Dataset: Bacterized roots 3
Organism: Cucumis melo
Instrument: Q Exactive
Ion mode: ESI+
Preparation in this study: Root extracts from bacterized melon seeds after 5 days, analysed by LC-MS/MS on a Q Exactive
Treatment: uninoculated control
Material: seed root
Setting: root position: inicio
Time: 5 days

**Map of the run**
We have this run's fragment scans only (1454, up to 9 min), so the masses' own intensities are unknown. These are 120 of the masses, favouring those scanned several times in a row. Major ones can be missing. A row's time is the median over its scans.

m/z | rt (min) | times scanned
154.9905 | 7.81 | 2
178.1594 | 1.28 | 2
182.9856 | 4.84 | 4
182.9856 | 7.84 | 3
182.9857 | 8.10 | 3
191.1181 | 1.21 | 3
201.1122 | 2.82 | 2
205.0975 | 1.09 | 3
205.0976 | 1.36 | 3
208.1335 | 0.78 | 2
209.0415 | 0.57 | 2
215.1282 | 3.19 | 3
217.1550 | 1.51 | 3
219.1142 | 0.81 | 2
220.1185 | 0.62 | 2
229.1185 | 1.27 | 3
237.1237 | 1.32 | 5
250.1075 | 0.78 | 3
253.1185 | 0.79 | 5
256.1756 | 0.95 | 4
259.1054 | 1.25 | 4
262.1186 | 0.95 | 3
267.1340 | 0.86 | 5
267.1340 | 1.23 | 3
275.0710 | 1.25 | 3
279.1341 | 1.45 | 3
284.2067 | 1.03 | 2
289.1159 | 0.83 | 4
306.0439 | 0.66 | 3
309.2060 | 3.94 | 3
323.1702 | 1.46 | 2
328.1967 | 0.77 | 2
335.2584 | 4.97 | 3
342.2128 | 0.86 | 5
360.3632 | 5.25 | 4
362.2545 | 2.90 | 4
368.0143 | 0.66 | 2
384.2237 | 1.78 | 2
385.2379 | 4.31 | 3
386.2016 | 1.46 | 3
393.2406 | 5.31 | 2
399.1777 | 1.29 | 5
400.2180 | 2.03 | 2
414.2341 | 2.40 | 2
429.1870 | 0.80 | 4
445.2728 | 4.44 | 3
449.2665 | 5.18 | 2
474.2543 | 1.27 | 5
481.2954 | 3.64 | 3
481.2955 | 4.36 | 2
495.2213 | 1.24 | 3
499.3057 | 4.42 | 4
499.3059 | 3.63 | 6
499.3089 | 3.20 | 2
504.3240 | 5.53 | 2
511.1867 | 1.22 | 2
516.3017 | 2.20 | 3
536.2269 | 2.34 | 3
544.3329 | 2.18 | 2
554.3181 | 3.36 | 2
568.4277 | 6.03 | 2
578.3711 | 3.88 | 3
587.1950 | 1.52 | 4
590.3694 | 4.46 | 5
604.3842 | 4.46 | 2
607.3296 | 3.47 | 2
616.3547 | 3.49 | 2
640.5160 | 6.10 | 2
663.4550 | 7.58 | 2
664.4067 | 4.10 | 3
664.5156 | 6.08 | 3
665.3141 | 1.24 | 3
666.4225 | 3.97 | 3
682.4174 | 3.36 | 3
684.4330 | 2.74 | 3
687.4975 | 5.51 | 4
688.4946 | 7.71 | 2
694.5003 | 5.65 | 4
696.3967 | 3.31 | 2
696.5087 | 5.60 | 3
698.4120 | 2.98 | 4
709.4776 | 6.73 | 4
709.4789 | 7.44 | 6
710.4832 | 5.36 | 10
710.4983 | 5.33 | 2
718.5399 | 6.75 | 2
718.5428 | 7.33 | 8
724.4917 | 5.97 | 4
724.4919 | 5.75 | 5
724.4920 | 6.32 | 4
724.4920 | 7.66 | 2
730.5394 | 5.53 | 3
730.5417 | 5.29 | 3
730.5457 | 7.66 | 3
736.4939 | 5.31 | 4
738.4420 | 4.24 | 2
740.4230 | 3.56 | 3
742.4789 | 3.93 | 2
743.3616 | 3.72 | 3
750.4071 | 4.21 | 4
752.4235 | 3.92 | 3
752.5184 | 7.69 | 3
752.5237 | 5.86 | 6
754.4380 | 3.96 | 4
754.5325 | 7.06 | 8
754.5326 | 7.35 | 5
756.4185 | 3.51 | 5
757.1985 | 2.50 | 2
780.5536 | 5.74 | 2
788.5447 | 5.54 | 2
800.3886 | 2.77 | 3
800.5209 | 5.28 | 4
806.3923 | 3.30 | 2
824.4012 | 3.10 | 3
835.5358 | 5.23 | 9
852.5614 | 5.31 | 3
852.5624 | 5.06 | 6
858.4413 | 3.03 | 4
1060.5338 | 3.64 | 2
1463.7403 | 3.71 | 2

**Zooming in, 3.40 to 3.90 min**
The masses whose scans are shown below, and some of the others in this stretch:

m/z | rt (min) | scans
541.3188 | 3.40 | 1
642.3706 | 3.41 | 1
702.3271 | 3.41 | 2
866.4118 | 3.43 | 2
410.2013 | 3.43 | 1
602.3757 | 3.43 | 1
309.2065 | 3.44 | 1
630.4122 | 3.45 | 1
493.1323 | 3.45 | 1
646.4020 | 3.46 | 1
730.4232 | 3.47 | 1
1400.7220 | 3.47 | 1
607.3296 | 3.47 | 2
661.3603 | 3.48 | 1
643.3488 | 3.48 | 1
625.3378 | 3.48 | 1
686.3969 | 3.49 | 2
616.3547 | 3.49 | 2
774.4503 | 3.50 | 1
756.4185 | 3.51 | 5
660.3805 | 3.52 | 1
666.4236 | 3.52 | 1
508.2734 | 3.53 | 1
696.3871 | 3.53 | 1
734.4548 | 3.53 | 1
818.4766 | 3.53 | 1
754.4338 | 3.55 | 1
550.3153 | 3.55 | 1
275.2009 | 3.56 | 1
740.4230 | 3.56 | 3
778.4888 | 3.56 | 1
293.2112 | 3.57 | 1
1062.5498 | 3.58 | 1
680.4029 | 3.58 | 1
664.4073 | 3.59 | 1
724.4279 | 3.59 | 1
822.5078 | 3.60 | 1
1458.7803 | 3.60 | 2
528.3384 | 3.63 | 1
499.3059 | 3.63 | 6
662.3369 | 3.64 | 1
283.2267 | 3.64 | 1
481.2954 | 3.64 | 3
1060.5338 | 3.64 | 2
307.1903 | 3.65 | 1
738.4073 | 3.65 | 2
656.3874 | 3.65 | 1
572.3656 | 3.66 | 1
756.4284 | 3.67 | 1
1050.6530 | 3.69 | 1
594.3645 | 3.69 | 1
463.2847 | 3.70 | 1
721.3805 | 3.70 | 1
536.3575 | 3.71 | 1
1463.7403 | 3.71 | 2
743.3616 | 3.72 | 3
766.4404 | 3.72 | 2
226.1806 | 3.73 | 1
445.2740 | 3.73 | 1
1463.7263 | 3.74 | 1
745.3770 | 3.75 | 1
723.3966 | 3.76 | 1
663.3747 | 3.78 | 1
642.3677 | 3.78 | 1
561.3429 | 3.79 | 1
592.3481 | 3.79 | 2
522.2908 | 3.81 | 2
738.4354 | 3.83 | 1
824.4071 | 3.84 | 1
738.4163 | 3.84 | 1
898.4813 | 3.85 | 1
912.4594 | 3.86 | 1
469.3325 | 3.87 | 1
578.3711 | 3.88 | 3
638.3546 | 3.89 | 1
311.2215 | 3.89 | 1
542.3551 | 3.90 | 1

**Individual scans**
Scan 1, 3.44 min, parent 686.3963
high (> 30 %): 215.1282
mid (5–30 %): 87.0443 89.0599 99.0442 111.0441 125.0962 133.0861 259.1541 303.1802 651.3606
Likely formula C31H56O15 ([M+NH4]+, ion C31H60NO15+). Confidence 0.81.
Fragment ions:
  87.0443 = C4H7O2+
  89.0599 = C4H9O2+
  99.0442 = C5H7O2+
  111.0441 = C6H7O2+
  125.0962 = C8H13O+
  133.0861 = C6H13O3+
  215.1282 = C11H19O4+
  259.1541 = C13H23O5+
  303.1802 = C15H27O6+
  651.3606 = C31H55O14+

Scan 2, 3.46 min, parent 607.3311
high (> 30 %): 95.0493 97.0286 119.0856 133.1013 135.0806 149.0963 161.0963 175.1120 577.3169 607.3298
Likely formula C27H52O13 ([M+Na]+, ion C27H52NaO13+). This ion alone may not settle the call. Confidence 0.90.
Fragment ions:
  95.0493 = C6H7O+
  97.0286 = C5H5O2+
  119.0856 = C9H11+
  133.1013 = C10H13+
  135.0806 = C9H11O+
  149.0963 = C10H13O+
  161.0963 = C11H13O+
  175.1120 = C12H15O+
  607.3298 = precursor

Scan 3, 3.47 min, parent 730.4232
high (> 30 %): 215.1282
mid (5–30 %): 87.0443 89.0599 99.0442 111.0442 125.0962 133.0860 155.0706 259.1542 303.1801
Formula candidates: C33H64NO16+, score 0.64. Top candidate: [M+NH4]+ of C33H60O16. Under C33H64NO16+: fragment formulas: 303.1801 C15H27O6+, 259.1542 C13H23O5+, 215.1282 C11H19O4+, 155.0706 C8H11O3+, 133.0860 C6H13O3+, 125.0962 C8H13O+, 111.0442 C6H7O2+, 99.0442 C5H7O2+, 89.0599 C4H9O2+, 87.0443 C4H7O2+.

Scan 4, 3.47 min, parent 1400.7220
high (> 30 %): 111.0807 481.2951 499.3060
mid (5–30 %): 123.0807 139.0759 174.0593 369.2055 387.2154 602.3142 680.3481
Low-mass fragments fit 139.0759 C8H11O2+, 123.0807 C8H11O+, 111.0807 C7H11O+.

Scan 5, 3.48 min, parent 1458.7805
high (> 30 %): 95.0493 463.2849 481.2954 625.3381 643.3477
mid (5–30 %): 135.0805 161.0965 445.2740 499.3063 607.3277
Tentatively Cucurbitacin B 2-O-beta-D-glucoside, CC(=O)OC(C)(C)C=CC(=O)C(C)(O)C1C(O)CC2(C)C3CC=C4C(CC(OC5OC(CO)C(O)C(O)C5O)C(=O)C4(C)C)C3(C)C(=O)CC12C or a related isomer (C38H56O13, [2M+NH4]+). Confidence 0.56. Likely class: Steroids and steroid derivatives. This ion alone may not settle the call.
Fragment ions:
  95.0493 = C6H7O+
  135.0805 = C9H11O+
  161.0965 = C11H13O+
  445.2740 = C30H37O3+
  463.2849 = C30H39O4+
  481.2954 = C30H41O5+
  499.3063 = C30H43O6+

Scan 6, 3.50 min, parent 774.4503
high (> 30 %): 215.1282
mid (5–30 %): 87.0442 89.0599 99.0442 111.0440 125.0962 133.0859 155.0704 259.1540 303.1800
Low-mass fragments fit 155.0704 C8H11O3+, 133.0859 C6H13O3+, 125.0962 C8H13O+, 111.0440 C6H7O2+, 99.0442 C5H7O2+, 89.0599 C4H9O2+, 87.0442 C4H7O2+. Possible markers: 89.0599 (polyethylene glycol unit).

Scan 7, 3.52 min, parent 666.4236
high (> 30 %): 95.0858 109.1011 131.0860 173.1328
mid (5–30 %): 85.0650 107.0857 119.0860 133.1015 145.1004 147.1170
Likely formula C36H56O10 ([M+NH4]+, ion C36H60NO10+). Confidence 0.85.
Fragment ions:
  85.0650 = C5H9O+
  95.0858 = C7H11+
  107.0857 = C8H11+
  109.1011 = C8H13+
  119.0860 = C9H11+
  131.0860 = C10H11+
  133.1015 = C10H13+
  145.1004 = C11H13+
  147.1170 = C11H15+
  173.1328 = C13H17+

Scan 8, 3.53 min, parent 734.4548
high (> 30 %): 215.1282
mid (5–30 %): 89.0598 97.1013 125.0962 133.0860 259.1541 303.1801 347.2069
Likely formula C33H64O16 ([M+NH4]+, ion C33H68NO16+). Confidence 0.87.
Fragment ions:
  89.0598 = C4H9O2+
  97.1013 = C7H13+
  125.0962 = C8H13O+
  133.0860 = C6H13O3+
  215.1282 = C11H19O4+
  259.1541 = C13H23O5+
  303.1801 = C15H27O6+
  347.2069 = C17H31O7+

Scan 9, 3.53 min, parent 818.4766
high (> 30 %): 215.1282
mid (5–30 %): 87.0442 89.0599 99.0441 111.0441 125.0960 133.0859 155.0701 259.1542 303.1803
Low-mass fragments fit 155.0701 C8H11O3+, 133.0859 C6H13O3+, 125.0960 C8H13O+, 111.0441 C6H7O2+, 99.0441 C5H7O2+, 89.0599 C4H9O2+, 87.0442 C4H7O2+. Possible markers: 89.0599 (polyethylene glycol unit).

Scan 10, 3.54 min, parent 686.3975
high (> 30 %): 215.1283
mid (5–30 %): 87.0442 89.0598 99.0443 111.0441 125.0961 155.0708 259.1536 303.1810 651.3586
Likely formula C31H56O15 ([M+NH4]+, ion C31H60NO15+). Confidence 0.81.
Fragment ions:
  87.0442 = C4H7O2+
  89.0598 = C4H9O2+
  99.0443 = C5H7O2+
  111.0441 = C6H7O2+
  125.0961 = C8H13O+
  155.0708 = C8H11O3+
  215.1283 = C11H19O4+
  259.1536 = C13H23O5+
  303.1810 = C15H27O6+
  651.3586 = C31H55O14+

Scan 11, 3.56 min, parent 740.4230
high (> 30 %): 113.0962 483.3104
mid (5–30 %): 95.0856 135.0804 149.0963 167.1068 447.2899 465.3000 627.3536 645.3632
[M+NH4]+ of C38H58O13; probably Arvenin II, CC(=O)OC(C)(C)CCC(=O)C(C)(O)C1C(O)CC2(C)C3CC=C4C(CC(OC5OC(CO)C(O)C(O)C5O)C(=O)C4(C)C)C3(C)C(=O)CC12C or a near isomer. Confidence 0.86.
Fragment ions:
  95.0856 = C7H11+
  113.0962 = C7H13O+
  135.0804 = C9H11O+
  149.0963 = C10H13O+
  167.1068 = C10H15O2+
  483.3104 = C30H43O5+
  627.3536 = C36H51O9+
  645.3632 = C36H53O10+
Chance of each structure for C38H58O13 [M+NH4]+:
  13% Arvenin II, CC(=O)OC(C)(C)CCC(=O)C(C)(O)C1C(O)CC2(C)C3CC=C4C(CC(OC5OC(CO)C(O)C(O)C5O)C(=O)C4(C)C)C3(C)C(=O)CC12C
  87% something else

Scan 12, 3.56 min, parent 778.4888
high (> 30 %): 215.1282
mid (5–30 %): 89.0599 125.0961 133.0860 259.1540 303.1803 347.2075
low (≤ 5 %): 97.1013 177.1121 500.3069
Low-mass fragments fit 133.0860 C6H13O3+, 125.0961 C8H13O+, 89.0599 C4H9O2+. Possible markers: 133.0860 (polyethylene glycol unit), 89.0599 (polyethylene glycol unit).

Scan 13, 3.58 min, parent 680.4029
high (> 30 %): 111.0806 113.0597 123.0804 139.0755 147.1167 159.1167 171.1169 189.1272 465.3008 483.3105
Likely formula C36H54O11 ([M+NH4]+, ion C36H58NO11+). This scan alone may not settle the call. Confidence 0.79.
Fragment ions:
  111.0806 = C7H11O+
  113.0597 = C6H9O2+
  123.0804 = C8H11O+
  139.0755 = C8H11O2+
  147.1167 = C11H15+
  159.1167 = C12H15+
  171.1169 = C13H15+
  189.1272 = C13H17O+
  483.3105 = C30H43O5+

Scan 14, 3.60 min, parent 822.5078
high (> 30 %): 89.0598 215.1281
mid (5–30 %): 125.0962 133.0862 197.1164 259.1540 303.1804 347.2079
Likely formula C37H72O18 ([M+NH4]+, ion C37H76NO18+). Confidence 0.94.
Fragment ions:
  89.0598 = C4H9O2+
  125.0962 = C8H13O+
  133.0862 = C6H13O3+
  197.1164 = C11H17O3+
  215.1281 = C11H19O4+
  259.1540 = C13H23O5+
  303.1804 = C15H27O6+
  347.2079 = C17H31O7+
Chance of each structure for C37H72O18 [M+NH4]+:
  17% O=C(O)CCCCCCCC(=O)OCCOCCOCCOCCOCCOCCOCCOCCOCCOCCOCCOCCOCCOCCO (in silico)
  83% something else

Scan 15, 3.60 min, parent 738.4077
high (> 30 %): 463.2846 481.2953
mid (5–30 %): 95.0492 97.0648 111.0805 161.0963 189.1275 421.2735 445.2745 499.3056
Elutes with scan 5, and together they fit one molecule, C38H56O13, as [2M+NH4]+ there and [M+NH4]+ here. Cucurbitacin B 2-O-beta-D-glucoside, C38H56O13, [M+NH4]+, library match (level 2). SMILES CC(=O)OC(C)(C)C=CC(=O)C(C)(O)C1C(O)CC2(C)C3CC=C4C(CC(OC5OC(CO)C(O)C(O)C5O)C(=O)C4(C)C)C3(C)C(=O)CC12C Stereochemistry is not determined.
Fragment ions:
  95.0492 = C6H7O+
  97.0648 = C6H9O+
  111.0805 = C7H11O+
  161.0963 = C11H13O+
  189.1275 = C13H17O+
  421.2735 = C28H37O3+
  481.2953 = C30H41O5+

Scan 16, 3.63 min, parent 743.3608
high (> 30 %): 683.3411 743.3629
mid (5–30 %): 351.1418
Elutes with scan 15, and the two masses fit one molecule, C38H56O13, as [M+NH4]+ there and [M+Na]+ here. So this ion is probably C38H56NaO13+.
Fragment ions:
  351.1418 = C16H24NaO7+
  683.3411 = C36H52NaO11+
  743.3629 = precursor
Chance of each structure for C38H56O13 [M+Na]+:
  22% Cucurbitacin B 2-O-beta-D-glucoside, CC(=O)OC(C)(C)C=CC(=O)C(C)(O)C1C(O)CC2(C)C3CC=C4C(CC(OC5OC(CO)C(O)C(O)C5O)C(=O)C4(C)C)C3(C)C(=O)CC12C
  78% something else

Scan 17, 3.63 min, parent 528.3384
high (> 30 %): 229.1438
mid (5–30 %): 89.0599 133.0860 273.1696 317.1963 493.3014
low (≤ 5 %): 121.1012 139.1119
Likely formula C24H46O11 ([M+NH4]+, ion C24H50NO11+). Confidence 0.96.
Fragment ions:
  89.0599 = C4H9O2+
  121.1012 = C9H13+
  133.0860 = C6H13O3+
  139.1119 = C9H15O+
  229.1438 = C12H21O4+
  273.1696 = C14H25O5+
  493.3014 = C24H45O10+

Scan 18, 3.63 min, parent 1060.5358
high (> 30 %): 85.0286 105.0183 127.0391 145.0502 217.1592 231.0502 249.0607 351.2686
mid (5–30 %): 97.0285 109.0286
Likely formula C51H78O22 ([M+NH4]+, ion C51H82NO22+). Confidence 0.92.
Fragment ions:
  85.0286 = C4H5O2+
  97.0285 = C5H5O2+
  105.0183 = C3H5O4+
  109.0286 = C6H5O2+
  127.0391 = C6H7O3+
  145.0502 = C6H9O4+
  217.1592 = C15H21O+
  231.0502 = C9H11O7+
  249.0607 = C9H13O8+
  351.2686 = C25H35O+

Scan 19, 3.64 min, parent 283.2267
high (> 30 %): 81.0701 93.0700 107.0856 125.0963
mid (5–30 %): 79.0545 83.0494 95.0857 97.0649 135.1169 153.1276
Ion formula probably C17H31O3+. Confidence 0.78.
Fragment ions:
  79.0545 = C6H7+
  81.0701 = C6H9+
  83.0494 = C5H7O+
  93.0700 = C7H9+
  95.0857 = C7H11+
  97.0649 = C6H9O+
  107.0856 = C8H11+
  125.0963 = C8H13O+
  135.1169 = C10H15+
  153.1276 = C10H17O+

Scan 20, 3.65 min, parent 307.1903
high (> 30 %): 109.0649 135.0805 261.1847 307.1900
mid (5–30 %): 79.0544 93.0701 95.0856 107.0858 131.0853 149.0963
The ion is C18H27O4+. Confidence 0.99.
Fragment ions:
  79.0544 = C6H7+
  93.0701 = C7H9+
  95.0856 = C7H11+
  107.0858 = C8H11+
  109.0649 = C7H9O+
  131.0853 = C10H11+
  135.0805 = C9H11O+
  149.0963 = C10H13O+
  261.1847 = C17H25O2+
  307.1900 = precursor

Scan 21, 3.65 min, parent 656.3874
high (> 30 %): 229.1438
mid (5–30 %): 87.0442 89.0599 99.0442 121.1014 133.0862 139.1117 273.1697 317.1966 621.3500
Neutral losses: H2O + NH3 to 621.3500. Formula candidates: C30H58NO14+, score 0.67. Top candidate: [M+NH4]+ of C30H54O14. Under C30H58NO14+: assigned product ions: 621.3500 C30H53O13+, 317.1966 C16H29O6+, 273.1697 C14H25O5+, 229.1438 C12H21O4+, 139.1117 C9H15O+, 133.0862 C6H13O3+, 121.1014 C9H13+, 99.0442 C5H7O2+, 89.0599 C4H9O2+, 87.0442 C4H7O2+.

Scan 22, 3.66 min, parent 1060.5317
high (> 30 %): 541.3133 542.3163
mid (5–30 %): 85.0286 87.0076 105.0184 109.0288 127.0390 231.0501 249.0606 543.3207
The ion is C51H82NO22+. This scan alone may not settle the call. Some main peaks are unassigned, so the spectrum may be mixed.

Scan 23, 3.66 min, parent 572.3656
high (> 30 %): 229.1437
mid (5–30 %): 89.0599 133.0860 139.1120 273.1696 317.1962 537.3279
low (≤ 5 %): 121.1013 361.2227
[M+NH4]+ of C26H50O12; best candidate, uncertain: O=C(CCCCCCCCC(=O)OCCOCCOCCOCCO)OCCOCCOCCOCCO. Confidence 0.67.
Fragment ions:
  89.0599 = C4H9O2+
  121.1013 = C9H13+
  133.0860 = C6H13O3+
  139.1120 = C9H15O+
  229.1437 = C12H21O4+
  273.1696 = C14H25O5+
  537.3279 = C26H49O11+
Chance of each structure for C26H50O12 [M+NH4]+:
  67% O=C(CCCCCCCCC(=O)OCCOCCOCCOCCO)OCCOCCOCCOCCO
  33% something else

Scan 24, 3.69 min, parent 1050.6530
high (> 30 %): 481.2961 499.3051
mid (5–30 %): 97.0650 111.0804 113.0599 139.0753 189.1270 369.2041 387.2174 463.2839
Low-mass fragments fit 113.0599 C6H9O2+, 111.0804 C7H11O+, 97.0650 C6H9O+.

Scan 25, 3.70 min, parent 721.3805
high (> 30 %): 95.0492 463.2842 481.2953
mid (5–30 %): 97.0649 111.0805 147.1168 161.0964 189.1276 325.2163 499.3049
Appears at about the same time as scan 15, and together they fit one molecule, C38H56O13, as [M+NH4]+ there and [M+H]+ here. [M+H]+, C38H56O13, CC(=O)OC(C)(C)C=CC(=O)C(C)(O)C1C(O)CC2(C)C3CC=C4C(CC(OC5OC(CO)C(O)C(O)C5O)C(=O)C4(C)C)C3(C)C(=O)CC12C, Cucurbitacin B 2-O-beta-D-glucoside [level 2] A positional isomer or stereoisomer could give the same spectrum.
Fragment ions:
  95.0492 = C6H7O+
  97.0649 = C6H9O+
  111.0805 = C7H11O+
  147.1168 = C11H15+
  161.0964 = C11H13O+
  189.1276 = C13H17O+
  325.2163 = C22H29O2+
  463.2842 = C30H39O4+
  481.2953 = C30H41O5+
  499.3049 = C30H43O6+

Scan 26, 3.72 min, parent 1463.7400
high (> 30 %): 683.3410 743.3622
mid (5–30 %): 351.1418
Appears at about the same time as scan 15, and the two masses fit one molecule, C38H56O13, as [M+NH4]+ there and [2M+Na]+ here. The ion is then C76H112NaO26+.

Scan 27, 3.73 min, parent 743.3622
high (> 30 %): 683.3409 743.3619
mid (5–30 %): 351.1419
Appears at about the same time as scan 15, and together they fit one molecule, C38H56O13, as [M+NH4]+ there and [M+Na]+ here. [M+Na]+ of C38H56O13; probably Cucurbitacin B 2-O-beta-D-glucoside, CC(=O)OC(C)(C)C=CC(=O)C(C)(O)C1C(O)CC2(C)C3CC=C4C(CC(OC5OC(CO)C(O)C(O)C5O)C(=O)C4(C)C)C3(C)C(=O)CC12C or a near isomer. Confidence 0.87. Likely class: Steroids and steroid derivatives.
Fragment ions:
  351.1419 = C16H24NaO7+
  683.3409 = C36H52NaO11+
  743.3619 = precursor
Chance of each structure for C38H56O13 [M+Na]+:
  49% Cucurbitacin B 2-O-beta-D-glucoside, CC(=O)OC(C)(C)C=CC(=O)C(C)(O)C1C(O)CC2(C)C3CC=C4C(CC(OC5OC(CO)C(O)C(O)C5O)C(=O)C4(C)C)C3(C)C(=O)CC12C
  5% CC(=O)OC(C)(C)C=CC(=O)C(C)(O)C1C(OC2OC(CO)C(O)C(O)C2O)CC2(C)C3CC=C4C(CC(O)C(=O)C4(C)C)C3(C)C(=O)CC12C
  5% CC(=O)OC(C)(C)C=CC(=O)C(C)(O)C1C(O)CC2(C)C3CC=C4C(CC5OC6OC(CO)C(O)C(O)C6OC5(O)C4(C)C)C3(C)C(=O)CC12C
  41% something else

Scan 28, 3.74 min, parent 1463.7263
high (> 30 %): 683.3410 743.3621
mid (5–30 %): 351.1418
Ion formula probably C76H112NaO26+. Some main peaks are unassigned, so the spectrum may be mixed.

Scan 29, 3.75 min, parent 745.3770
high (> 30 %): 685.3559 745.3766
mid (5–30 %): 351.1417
[M+Na]+ of C38H58O13; probably Arvenin II, CC(=O)OC(C)(C)CCC(=O)C(C)(O)C1C(O)CC2(C)C3CC=C4C(CC(OC5OC(CO)C(O)C(O)C5O)C(=O)C4(C)C)C3(C)C(=O)CC12C or a near isomer. Confidence 0.79. Likely class: Steroids and steroid derivatives.
Fragment ions:
  351.1417 = C16H24NaO7+
  685.3559 = C36H54NaO11+
  745.3766 = precursor
Chance of each structure for C38H58O13 [M+Na]+:
  45% Arvenin II, CC(=O)OC(C)(C)CCC(=O)C(C)(O)C1C(O)CC2(C)C3CC=C4C(CC(OC5OC(CO)C(O)C(O)C5O)C(=O)C4(C)C)C3(C)C(=O)CC12C
  55% something else

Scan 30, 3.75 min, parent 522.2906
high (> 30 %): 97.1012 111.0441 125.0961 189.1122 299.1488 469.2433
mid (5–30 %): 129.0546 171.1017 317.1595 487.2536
Likely formula C24H40O11 ([M+NH4]+, ion C24H44NO11+). Confidence 0.81.
Fragment ions:
  97.1012 = C7H13+
  111.0441 = C6H7O2+
  125.0961 = C8H13O+
  129.0546 = C6H9O3+
  171.1017 = C9H15O3+
  189.1122 = C9H17O4+
  299.1488 = C15H23O6+
  317.1595 = C15H25O7+
  469.2433 = C24H37O9+
  487.2536 = C24H39O10+

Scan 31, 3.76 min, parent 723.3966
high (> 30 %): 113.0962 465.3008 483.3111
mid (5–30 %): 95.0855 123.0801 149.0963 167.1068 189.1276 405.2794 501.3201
Elutes with scan 29, and together they fit one molecule, C38H58O13, as [M+Na]+ there and [M+H]+ here. So this ion is probably C38H59O13+.
Fragment ions:
  95.0855 = C7H11+
  113.0962 = C7H13O+
  123.0801 = C8H11O+
  149.0963 = C10H13O+
  167.1068 = C10H15O2+
  189.1276 = C13H17O+
  405.2794 = C28H37O2+
  465.3008 = C30H41O4+
  483.3111 = C30H43O5+
  501.3201 = C30H45O6+
Chance of each structure for C38H58O13 [M+H]+:
  15% Arvenin II, CC(=O)OC(C)(C)CCC(=O)C(C)(O)C1C(O)CC2(C)C3CC=C4C(CC(OC5OC(CO)C(O)C(O)C5O)C(=O)C4(C)C)C3(C)C(=O)CC12C
  85% something else

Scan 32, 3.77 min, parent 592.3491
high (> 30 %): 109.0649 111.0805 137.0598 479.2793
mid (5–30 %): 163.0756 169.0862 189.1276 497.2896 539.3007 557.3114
Likely formula C32H46O9 ([M+NH4]+, ion C32H50NO9+). Confidence 0.89. Likely class: Steroids and steroid derivatives.
Fragment ions:
  109.0649 = C7H9O+
  111.0805 = C7H11O+
  137.0598 = C8H9O2+
  163.0756 = C10H11O2+
  169.0862 = C9H13O3+
  189.1276 = C13H17O+
  479.2793 = C30H39O5+
  497.2896 = C30H41O6+
  539.3007 = C32H43O7+
  557.3114 = C32H45O8+

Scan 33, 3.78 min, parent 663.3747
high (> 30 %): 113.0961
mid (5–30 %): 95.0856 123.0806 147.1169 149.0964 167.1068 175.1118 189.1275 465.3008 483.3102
The ion is C36H55O11+. Confidence 0.99.
Fragment ions:
  95.0856 = C7H11+
  113.0961 = C7H13O+
  123.0806 = C8H11O+
  147.1169 = C11H15+
  149.0964 = C10H13O+
  167.1068 = C10H15O2+
  175.1118 = C12H15O+
  189.1275 = C13H17O+
  465.3008 = C30H41O4+
  483.3102 = C30H43O5+

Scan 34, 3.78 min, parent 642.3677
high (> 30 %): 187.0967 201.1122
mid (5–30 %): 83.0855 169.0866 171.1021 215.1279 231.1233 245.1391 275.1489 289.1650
Low-mass fragments fit 171.1021 C9H15O3+, 169.0866 C9H13O3+, 83.0855 C6H11+. Formula candidates: C27H57NNaO14+, score 0.11.

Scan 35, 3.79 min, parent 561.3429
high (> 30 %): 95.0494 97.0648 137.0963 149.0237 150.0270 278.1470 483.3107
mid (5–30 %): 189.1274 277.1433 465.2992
[M+H]+ of C32H48O8; probably Cucurbitacin q1, CC(=O)OC(C)(C)C=CC(=O)C(C)(O)C1C(O)CC2(C)C3CC=C4C(CC(O)C(O)C4(C)C)C3(C)C(=O)CC12C or a near isomer. Confidence 0.83.
Fragment ions:
  95.0494 = C6H7O+
  97.0648 = C6H9O+
  137.0963 = C9H13O+
  149.0237 = C8H5O3+
  189.1274 = C13H17O+
  277.1433 = C16H21O4+
  465.2992 = C30H41O4+
  483.3107 = C30H43O5+
Chance of each structure for C32H48O8 [M+H]+:
  31% Cucurbitacin q1, CC(=O)OC(C)(C)C=CC(=O)C(C)(O)C1C(O)CC2(C)C3CC=C4C(CC(O)C(O)C4(C)C)C3(C)C(=O)CC12C
  25% Cucurbitacin c, CC(=O)OC(C)(C)C=CC(=O)C(C)(O)C1C(O)CC2(C)C3CC=C4C(CCC(O)C4(C)C)C3(CO)C(=O)CC12C
  3% CC(=O)OC(C)(C)C=CC(=O)C(C)(O)C1C(O)CC2(C)C3CC=C(C(C)C)C(CC(=O)CO)C3(C)C(=O)CC12C
  41% something else

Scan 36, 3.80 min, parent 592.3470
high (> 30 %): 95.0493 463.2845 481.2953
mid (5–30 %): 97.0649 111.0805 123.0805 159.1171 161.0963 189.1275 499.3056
Likely formula C32H46O9 ([M+NH4]+, ion C32H50NO9+). Confidence 0.91. Likely class: Steroids and steroid derivatives.
Fragment ions:
  95.0493 = C6H7O+
  97.0649 = C6H9O+
  111.0805 = C7H11O+
  123.0805 = C8H11O+
  159.1171 = C12H15+
  161.0963 = C11H13O+
  189.1275 = C13H17O+
  463.2845 = C30H39O4+
  481.2953 = C30H41O5+
  499.3056 = C30H43O6+
Chance of each structure for C32H46O9 [M+NH4]+:
  6% Cucurbitacin A, CC(=O)OC(C)(C)C=CC(=O)C(C)(O)C1C(O)CC2(C)C3CC=C4C(CC(O)C(=O)C4(C)C)C3(CO)C(=O)CC12C
  4% CC(C)(C=CC(=O)C(C)(O)C1C(O)CC2(C)C3CC=C4C(CC(O)C(=O)C4(C)C)C3(C)C(=O)CC12C)OC(=O)CO (in silico)
  90% something else

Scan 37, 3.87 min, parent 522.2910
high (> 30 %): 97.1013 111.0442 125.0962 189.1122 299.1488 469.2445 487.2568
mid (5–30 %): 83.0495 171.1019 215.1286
Likely formula C24H40O11 ([M+NH4]+, ion C24H44NO11+). Confidence 0.80.
Fragment ions:
  83.0495 = C5H7O+
  97.1013 = C7H13+
  111.0442 = C6H7O2+
  125.0962 = C8H13O+
  171.1019 = C9H15O3+
  189.1122 = C9H17O4+
  215.1286 = C11H19O4+
  299.1488 = C15H23O6+
  469.2445 = C24H37O9+

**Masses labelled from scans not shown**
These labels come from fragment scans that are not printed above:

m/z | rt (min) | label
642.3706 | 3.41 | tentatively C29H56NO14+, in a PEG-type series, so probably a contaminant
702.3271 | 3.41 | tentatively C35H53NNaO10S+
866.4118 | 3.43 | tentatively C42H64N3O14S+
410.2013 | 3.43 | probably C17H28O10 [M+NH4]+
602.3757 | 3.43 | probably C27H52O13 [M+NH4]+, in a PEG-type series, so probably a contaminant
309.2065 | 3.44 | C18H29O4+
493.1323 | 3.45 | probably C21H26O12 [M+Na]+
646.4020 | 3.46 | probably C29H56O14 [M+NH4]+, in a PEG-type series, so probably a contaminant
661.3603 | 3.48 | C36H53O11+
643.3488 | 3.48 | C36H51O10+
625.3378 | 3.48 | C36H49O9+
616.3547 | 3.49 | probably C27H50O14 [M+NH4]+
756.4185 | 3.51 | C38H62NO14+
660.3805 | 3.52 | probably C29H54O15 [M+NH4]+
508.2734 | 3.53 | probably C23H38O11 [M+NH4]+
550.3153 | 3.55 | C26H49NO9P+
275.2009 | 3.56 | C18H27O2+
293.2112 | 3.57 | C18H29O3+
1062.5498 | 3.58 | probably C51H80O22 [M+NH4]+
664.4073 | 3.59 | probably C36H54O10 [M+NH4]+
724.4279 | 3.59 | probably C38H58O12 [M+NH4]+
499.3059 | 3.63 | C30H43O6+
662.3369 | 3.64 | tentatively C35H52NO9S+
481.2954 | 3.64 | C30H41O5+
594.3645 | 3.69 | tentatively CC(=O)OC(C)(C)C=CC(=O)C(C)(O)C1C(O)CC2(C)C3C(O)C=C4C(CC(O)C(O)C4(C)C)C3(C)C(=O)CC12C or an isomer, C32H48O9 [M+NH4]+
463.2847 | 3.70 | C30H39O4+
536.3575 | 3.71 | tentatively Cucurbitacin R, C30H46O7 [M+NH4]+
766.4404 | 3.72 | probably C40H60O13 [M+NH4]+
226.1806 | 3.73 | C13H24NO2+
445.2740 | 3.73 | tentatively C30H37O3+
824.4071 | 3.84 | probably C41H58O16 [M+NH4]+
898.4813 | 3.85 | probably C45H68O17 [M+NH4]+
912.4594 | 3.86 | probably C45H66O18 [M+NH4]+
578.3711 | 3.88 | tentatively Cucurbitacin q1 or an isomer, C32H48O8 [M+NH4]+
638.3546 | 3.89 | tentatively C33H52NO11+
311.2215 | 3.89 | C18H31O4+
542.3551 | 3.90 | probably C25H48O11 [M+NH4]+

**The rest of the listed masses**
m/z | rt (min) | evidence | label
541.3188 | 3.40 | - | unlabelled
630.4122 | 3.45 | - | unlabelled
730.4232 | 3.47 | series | probably an ethoxylated polymer, in a series with steps of C2H4O
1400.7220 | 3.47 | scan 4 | unlabelled
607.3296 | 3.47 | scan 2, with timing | probably [M+Na]+ of the molecule that gives 602.3757 (C27H52O13), in a PEG-type series, so probably a contaminant
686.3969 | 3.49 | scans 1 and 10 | probably C31H56O15 [M+NH4]+, in a PEG-type series, so probably a contaminant
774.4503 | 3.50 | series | probably an ethoxylated polymer, in a series with steps of C2H4O
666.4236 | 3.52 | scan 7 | probably C36H56O10 [M+NH4]+
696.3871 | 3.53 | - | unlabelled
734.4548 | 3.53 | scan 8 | probably C33H64O16 [M+NH4]+, in a PEG-type series, so probably a contaminant
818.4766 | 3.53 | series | probably an ethoxylated polymer, in a series with steps of C2H4O
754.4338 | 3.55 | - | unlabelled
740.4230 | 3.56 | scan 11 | likely Arvenin II or an isomer, C38H58O13 [M+NH4]+
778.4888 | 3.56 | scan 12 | unlabelled
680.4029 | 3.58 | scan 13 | probably C36H54O11 [M+NH4]+
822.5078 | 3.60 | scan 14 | probably C37H72O18 [M+NH4]+
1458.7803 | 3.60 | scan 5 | tentatively Cucurbitacin B 2-O-beta-D-glucoside or an isomer, C38H56O13 [2M+NH4]+
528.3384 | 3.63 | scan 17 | probably C24H46O11 [M+NH4]+
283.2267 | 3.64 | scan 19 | tentatively C17H31O3+
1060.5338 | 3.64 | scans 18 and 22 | probably C51H78O22 [M+NH4]+
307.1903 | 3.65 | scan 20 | C18H27O4+
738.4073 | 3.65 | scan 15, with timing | probably [M+NH4]+ of the molecule that gives 721.3805 (putatively Cucurbitacin B 2-O-beta-D-glucoside or an isomer)
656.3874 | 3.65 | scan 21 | unlabelled
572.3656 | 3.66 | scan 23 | tentatively O=C(CCCCCCCCC(=O)OCCOCCOCCOCCO)OCCOCCOCCOCCO, C26H50O12 [M+NH4]+, usually a lab contaminant
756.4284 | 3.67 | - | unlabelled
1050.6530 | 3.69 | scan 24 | unlabelled
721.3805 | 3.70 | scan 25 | putatively Cucurbitacin B 2-O-beta-D-glucoside or an isomer, C38H56O13 [M+H]+
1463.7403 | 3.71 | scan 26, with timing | probably [2M+Na]+ of the molecule that gives 721.3805 (putatively Cucurbitacin B 2-O-beta-D-glucoside or an isomer)
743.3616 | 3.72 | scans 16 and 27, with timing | probably [M+Na]+ of the molecule that gives 721.3805 (putatively Cucurbitacin B 2-O-beta-D-glucoside or an isomer)
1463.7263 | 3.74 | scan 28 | tentatively C76H112NaO26+ (the spectrum may be mixed)
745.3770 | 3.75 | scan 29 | likely Arvenin II or an isomer, C38H58O13 [M+Na]+
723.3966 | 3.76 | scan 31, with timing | probably [M+H]+ of the molecule that gives 745.3770 (likely Arvenin II or an isomer)
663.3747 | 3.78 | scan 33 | C36H55O11+
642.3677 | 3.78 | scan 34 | unlabelled
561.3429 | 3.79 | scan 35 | likely Cucurbitacin q1 or an isomer, C32H48O8 [M+H]+
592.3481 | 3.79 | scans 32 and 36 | probably C32H46O9 [M+NH4]+
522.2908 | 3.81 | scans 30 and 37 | probably C24H40O11 [M+NH4]+
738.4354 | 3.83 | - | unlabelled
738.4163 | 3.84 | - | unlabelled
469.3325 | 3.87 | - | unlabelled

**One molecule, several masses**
- At 3.43 min, 2 masses probably come from one molecule, C27H52O13, in a PEG-type series, so probably a contaminant: 602.3757 [M+NH4]+ and 607.3296 [M+Na]+.
- At 3.70 min, 4 masses probably come from one molecule, putatively Cucurbitacin B 2-O-beta-D-glucoside or an isomer (C38H56O13): 721.3805 [M+H]+, 743.3616 [M+Na]+, 738.4073 [M+NH4]+ and 1463.7403 [2M+Na]+.
- At 3.75 min, 2 masses probably come from one molecule, likely Arvenin II or an isomer (C38H58O13): 745.3770 [M+Na]+ and 723.3966 [M+H]+.